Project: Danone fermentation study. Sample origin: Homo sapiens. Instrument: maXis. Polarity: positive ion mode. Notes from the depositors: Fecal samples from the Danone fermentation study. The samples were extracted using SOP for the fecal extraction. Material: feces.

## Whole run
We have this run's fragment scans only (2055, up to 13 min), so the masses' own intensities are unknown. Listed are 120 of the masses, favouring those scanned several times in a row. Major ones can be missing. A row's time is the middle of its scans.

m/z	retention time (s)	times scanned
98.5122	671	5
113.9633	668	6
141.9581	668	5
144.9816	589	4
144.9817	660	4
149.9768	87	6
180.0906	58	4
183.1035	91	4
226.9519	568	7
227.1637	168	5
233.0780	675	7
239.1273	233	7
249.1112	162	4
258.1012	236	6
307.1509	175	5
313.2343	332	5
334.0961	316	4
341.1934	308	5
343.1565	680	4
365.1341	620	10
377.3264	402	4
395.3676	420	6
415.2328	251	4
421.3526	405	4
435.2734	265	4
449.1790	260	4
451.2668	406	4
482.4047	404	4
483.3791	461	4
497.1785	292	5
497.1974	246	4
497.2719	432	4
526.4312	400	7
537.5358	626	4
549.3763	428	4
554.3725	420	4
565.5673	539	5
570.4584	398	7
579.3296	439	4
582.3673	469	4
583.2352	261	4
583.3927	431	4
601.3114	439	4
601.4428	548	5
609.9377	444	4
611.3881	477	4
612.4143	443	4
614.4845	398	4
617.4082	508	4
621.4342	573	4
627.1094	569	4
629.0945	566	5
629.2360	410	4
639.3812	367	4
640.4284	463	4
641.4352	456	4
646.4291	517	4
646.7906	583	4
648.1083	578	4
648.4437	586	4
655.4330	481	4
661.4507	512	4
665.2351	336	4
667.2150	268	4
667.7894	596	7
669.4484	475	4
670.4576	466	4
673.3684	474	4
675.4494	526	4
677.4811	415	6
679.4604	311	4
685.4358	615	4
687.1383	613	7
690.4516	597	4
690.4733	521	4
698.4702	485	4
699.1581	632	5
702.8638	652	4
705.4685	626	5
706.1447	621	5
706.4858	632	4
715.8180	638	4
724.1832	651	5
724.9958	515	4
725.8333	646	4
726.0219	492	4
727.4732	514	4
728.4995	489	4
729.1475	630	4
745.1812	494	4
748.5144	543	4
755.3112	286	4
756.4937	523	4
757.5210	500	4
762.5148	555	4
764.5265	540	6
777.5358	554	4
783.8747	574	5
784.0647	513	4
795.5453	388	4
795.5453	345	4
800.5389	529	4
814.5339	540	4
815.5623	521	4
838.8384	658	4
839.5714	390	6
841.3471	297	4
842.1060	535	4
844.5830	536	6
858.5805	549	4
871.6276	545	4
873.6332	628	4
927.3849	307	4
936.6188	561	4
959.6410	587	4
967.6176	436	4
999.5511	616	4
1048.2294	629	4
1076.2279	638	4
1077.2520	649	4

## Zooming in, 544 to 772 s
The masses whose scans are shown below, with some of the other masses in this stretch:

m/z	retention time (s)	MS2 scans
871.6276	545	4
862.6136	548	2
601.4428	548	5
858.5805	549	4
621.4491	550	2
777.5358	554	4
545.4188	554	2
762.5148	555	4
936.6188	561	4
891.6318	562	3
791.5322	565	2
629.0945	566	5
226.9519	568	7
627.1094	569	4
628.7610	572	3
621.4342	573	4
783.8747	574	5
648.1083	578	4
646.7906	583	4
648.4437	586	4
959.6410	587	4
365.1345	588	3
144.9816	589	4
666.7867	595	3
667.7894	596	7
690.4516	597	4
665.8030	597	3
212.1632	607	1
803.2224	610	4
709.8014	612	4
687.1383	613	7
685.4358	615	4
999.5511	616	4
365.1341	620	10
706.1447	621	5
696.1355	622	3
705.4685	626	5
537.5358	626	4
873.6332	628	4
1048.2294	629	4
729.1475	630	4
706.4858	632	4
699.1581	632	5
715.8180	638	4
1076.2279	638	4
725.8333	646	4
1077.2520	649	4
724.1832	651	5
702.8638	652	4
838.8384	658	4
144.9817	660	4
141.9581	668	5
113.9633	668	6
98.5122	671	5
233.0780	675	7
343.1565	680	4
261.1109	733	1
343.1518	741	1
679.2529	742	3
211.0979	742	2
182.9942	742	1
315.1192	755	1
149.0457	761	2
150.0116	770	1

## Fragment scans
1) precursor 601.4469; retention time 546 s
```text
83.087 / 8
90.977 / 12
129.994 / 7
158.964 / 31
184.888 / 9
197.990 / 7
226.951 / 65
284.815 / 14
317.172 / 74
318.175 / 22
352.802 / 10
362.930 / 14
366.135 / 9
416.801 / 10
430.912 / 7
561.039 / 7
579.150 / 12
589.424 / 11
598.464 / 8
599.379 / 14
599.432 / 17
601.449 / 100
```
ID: Tentative composition C37H61O6+.

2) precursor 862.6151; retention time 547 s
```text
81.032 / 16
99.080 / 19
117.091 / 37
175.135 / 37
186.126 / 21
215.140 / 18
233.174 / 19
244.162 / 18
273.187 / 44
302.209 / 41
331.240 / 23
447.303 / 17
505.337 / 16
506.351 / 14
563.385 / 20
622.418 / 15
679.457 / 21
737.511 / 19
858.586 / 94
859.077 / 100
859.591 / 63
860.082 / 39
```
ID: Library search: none. No confident formula. Fragments with one fitting formula: 117.091 C6H13O2+.

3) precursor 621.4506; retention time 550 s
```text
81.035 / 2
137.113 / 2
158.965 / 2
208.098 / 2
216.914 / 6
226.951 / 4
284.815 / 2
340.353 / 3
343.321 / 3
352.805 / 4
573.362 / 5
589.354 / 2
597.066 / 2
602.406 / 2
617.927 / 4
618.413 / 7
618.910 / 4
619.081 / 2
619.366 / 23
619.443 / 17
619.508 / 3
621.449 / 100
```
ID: Tentative composition C38H62NaO5+. Another ion of the same compound would help confirm this.

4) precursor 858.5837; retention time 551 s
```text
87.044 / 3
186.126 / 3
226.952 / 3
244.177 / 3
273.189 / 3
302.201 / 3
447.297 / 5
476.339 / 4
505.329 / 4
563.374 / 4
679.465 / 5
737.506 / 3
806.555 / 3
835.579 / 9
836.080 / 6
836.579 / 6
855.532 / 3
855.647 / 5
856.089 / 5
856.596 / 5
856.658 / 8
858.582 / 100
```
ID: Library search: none. No confident formula. Fragments with one fitting formula: 87.044 C4H7O2+.

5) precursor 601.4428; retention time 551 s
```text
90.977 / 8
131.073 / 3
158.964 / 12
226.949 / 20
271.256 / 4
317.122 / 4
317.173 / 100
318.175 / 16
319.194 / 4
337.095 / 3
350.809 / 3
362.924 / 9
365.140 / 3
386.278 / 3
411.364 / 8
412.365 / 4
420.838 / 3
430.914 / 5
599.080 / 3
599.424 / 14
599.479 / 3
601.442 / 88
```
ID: Tentative composition C37H61O6+. A better scan would help confirm this. Estimated probability 0.80.
Peak assignments: m/z 601.442 C37H61O6+ (precursor); m/z 411.364 C29H47O+ (C8H14O5 lost); m/z 317.173 C19H25O4+

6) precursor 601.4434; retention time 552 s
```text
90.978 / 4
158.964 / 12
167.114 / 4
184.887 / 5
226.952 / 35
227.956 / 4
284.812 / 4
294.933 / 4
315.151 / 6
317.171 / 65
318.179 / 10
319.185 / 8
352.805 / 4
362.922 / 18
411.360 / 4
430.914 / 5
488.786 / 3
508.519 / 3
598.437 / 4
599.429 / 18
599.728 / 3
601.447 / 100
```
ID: Tentative composition C37H61O6+. A better scan would help confirm this.

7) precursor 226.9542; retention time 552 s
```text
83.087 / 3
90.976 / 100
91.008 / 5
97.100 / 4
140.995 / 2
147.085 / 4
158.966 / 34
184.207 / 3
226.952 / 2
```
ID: Likely salt cluster ion. Estimated probability 0.97.

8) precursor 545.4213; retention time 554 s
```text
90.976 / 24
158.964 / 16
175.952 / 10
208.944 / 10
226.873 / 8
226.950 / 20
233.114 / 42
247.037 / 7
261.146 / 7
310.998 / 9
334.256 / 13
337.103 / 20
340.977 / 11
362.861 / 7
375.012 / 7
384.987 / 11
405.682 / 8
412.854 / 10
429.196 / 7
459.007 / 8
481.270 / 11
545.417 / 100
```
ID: Tentative composition C34H57O5+. A better scan would help confirm this. Much of the strong signal is not assigned to this ion.

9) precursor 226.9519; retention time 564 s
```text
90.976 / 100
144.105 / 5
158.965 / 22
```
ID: Likely salt cluster ion. Estimated probability 0.97.

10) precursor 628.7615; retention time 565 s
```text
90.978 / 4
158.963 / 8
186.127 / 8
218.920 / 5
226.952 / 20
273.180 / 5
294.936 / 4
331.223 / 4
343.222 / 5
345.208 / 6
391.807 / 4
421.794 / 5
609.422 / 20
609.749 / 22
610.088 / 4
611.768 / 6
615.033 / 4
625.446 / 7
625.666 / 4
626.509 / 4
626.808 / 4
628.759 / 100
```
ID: Likely inorganic or metal-containing ion. A better scan would help confirm this. Estimated probability 0.74.

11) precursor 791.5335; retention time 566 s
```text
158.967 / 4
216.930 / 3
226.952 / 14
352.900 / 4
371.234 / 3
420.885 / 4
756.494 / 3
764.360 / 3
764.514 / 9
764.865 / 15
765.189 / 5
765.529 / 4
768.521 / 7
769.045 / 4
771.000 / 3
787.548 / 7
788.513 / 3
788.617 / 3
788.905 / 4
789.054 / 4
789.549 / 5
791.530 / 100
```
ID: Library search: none. No confident formula. Mass differences fit H2O + NH3 to 756.494.

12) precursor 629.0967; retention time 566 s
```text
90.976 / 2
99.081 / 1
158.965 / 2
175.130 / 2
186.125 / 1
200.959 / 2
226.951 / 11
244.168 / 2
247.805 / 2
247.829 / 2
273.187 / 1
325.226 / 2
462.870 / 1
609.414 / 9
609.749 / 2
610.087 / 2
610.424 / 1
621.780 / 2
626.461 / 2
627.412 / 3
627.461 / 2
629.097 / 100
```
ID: Likely inorganic or metal-containing ion. A better scan would help confirm this. Estimated probability 0.78.

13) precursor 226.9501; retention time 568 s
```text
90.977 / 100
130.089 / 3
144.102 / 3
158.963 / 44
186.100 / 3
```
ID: Likely salt cluster ion. A better scan would help confirm this. Estimated probability 0.95.

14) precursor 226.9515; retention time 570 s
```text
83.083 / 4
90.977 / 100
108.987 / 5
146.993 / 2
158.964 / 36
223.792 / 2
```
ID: Likely salt cluster ion. Estimated probability 0.97.

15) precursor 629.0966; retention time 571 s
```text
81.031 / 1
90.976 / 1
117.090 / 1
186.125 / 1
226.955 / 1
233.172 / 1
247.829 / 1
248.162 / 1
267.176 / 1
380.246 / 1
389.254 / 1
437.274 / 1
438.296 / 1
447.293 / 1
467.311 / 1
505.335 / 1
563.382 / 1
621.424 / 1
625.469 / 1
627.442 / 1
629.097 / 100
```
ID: Likely inorganic or metal-containing ion. A better scan would help confirm this. Estimated probability 0.54.

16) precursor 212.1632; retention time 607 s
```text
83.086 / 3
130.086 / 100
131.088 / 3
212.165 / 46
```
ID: Ion C12H22NO2+, likely [M+H]+ of C12H21NO2; structure open. Estimated probability 0.94.
Peak assignments: m/z 212.165 C12H22NO2+ (precursor); m/z 130.086 C6H12NO2+ (C6H10 lost)

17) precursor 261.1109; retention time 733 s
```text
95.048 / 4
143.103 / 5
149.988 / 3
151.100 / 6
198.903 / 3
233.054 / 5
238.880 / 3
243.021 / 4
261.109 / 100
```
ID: Tentative composition C13H18NaO4+. Another ion of the same compound would help confirm this.

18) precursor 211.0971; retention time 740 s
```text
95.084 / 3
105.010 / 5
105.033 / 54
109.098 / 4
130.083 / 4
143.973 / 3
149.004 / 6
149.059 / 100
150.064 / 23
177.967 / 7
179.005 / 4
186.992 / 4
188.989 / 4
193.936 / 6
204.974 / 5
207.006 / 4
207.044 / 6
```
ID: Likely 2-(2-Hydroxyethoxy)ethyl benzoate, O=C(OCCOCCO)c1ccccc1 (C11H14O4, [M+H]+). Estimated probability 0.72. Class: Benzene and substituted derivatives. A better scan would help confirm this.
Peak assignments: m/z 149.059 C9H9O2+ (piece *CCOC(=O)c1ccccc1); m/z 105.033 C7H5O+ benzoyl
Ranked candidates for C11H14O4 [M+H]+: 0.72 2-(2-Hydroxyethoxy)ethyl benzoate, O=C(OCCOCCO)c1ccccc1; 0.28 something else

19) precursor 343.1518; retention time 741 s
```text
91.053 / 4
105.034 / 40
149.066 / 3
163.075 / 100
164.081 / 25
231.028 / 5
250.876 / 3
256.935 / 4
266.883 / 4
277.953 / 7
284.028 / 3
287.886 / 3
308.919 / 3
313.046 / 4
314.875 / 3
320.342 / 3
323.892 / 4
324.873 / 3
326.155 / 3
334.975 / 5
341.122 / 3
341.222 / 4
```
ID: [M+H]+ of C20H22O5; probably Di(propylene glycol) dibenzoate, CC(COCC(C)OC(=O)c1ccccc1)OC(=O)c1ccccc1 or a near isomer. Estimated probability 0.73. Class: Benzene and substituted derivatives. A better scan would help confirm this.
Peak assignments: m/z 231.028 C12H7O5+ (C8H16 lost); m/z 163.075 C10H11O2+ (C10H12O3 lost); m/z 105.034 C7H5O+
Ranked candidates for C20H22O5 [M+H]+: 0.35 Di(propylene glycol) dibenzoate, CC(COCC(C)OC(=O)c1ccccc1)OC(=O)c1ccccc1; 0.08 2-(2-benzoyloxypropoxy)propyl benzoate, CC(COC(=O)c1ccccc1)OCC(C)OC(=O)c1ccccc1; 0.07 3-(3-benzoyloxypropoxy)propyl benzoate, O=C(OCCCOCCCOC(=O)c1ccccc1)c1ccccc1; 0.06 2-(1-benzoyloxypropan-2-yloxy)propyl benzoate, CC(COC(=O)c1ccccc1)OC(C)COC(=O)c1ccccc1; 0.44 something else

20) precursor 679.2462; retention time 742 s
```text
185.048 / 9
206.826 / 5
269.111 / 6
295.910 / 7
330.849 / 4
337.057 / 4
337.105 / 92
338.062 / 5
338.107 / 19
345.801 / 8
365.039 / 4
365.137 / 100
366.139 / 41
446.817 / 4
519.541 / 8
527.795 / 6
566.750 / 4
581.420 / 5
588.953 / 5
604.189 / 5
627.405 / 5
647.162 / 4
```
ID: Tentative composition C35H35N8O5S+. A better scan would help confirm this. Estimated probability 0.68.
Ranked candidates for C35H34N8O5S [M+H]+: 0.13 [C-]#[N+]C(=Cc1cc2c(s1)-c1ccc(N(C)CCOC(=O)NCc3ccc(COc4nc(N)nc5nc[nH]c45)cc3)cc1C2(C)C)C(=O)OC; 0.06 COC(=O)C(C#N)=Cc1cc2c(s1)-c1ccc(N(C)CCOC(=O)NCc3ccc(COc4nc(N)nc5nc[nH]c45)cc3)cc1C2(C)C; 0.81 something else

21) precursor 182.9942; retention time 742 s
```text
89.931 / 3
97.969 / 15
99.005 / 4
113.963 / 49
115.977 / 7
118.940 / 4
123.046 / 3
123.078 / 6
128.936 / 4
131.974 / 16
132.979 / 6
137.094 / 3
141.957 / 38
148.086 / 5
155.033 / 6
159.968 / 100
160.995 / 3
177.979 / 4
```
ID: Likely inorganic or metal-containing ion. Estimated probability 0.80.

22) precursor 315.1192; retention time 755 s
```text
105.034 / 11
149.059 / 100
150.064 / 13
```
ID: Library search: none. Ranked ion formulas (unconfirmed): C13H19N2O7+, score 0.19.

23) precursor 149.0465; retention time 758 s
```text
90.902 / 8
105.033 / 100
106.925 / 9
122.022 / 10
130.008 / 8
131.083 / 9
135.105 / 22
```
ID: Tentative composition C6H5N4O+. A better scan would help confirm this. Estimated probability 0.73.
Peak assignments: m/z 122.022 C4H2N4O+•; m/z 105.033 C5H3N3+•

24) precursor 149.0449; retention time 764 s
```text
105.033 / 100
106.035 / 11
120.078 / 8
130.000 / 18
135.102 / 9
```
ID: Tentative composition C6H5N4O+. A better scan would help confirm this. Estimated probability 0.56.
Peak assignments: m/z 105.033 C5H3N3+•

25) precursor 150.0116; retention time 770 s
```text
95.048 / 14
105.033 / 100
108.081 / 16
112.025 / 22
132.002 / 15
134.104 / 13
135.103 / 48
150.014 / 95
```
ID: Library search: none. No confident formula. Mass differences fit H2O to 132.002.

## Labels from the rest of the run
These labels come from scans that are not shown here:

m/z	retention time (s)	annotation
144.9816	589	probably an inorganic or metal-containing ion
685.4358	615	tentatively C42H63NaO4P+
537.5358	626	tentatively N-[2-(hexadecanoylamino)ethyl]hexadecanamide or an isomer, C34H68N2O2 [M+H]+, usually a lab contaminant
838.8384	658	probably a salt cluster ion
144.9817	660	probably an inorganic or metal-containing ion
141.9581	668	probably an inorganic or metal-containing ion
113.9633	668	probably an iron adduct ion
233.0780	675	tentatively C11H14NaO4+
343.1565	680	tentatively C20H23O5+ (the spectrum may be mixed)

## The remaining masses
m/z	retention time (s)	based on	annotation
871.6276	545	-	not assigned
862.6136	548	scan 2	not assigned
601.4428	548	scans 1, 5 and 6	tentatively C37H61O6+
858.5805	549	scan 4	not assigned
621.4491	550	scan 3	tentatively C38H62NaO5+
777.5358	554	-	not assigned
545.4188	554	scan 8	tentatively C34H57O5+ (the spectrum may be mixed)
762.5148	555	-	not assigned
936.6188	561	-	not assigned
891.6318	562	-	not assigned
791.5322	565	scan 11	not assigned
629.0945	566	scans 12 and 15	probably an inorganic or metal-containing ion
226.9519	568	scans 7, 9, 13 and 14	probably a salt cluster ion
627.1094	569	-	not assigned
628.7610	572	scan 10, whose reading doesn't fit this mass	not assigned
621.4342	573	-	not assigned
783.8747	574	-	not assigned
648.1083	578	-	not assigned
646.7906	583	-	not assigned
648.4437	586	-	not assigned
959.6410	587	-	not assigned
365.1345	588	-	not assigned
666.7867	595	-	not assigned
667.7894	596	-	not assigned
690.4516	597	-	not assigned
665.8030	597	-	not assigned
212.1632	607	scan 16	probably C12H21NO2 [M+H]+
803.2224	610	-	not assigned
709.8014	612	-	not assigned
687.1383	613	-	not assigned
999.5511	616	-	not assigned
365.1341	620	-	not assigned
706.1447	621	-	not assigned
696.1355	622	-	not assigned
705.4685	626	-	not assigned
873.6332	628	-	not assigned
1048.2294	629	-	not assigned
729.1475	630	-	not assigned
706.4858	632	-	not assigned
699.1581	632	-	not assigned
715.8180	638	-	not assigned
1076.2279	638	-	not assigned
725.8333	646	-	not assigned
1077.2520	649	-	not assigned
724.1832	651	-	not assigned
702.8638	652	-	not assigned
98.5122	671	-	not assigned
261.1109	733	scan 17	tentatively C13H18NaO4+
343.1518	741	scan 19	likely Di(propylene glycol) dibenzoate or an isomer, C20H22O5 [M+H]+, usually a lab contaminant
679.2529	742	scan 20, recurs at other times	tentatively C35H35N8O5S+ (perhaps background, or a peak's tail)
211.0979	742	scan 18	likely 2-(2-Hydroxyethoxy)ethyl benzoate, C11H14O4 [M+H]+, usually a lab contaminant
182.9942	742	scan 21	probably an inorganic or metal-containing ion
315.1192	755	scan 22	not assigned
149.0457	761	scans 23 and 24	tentatively C6H5N4O+
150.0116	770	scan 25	not assigned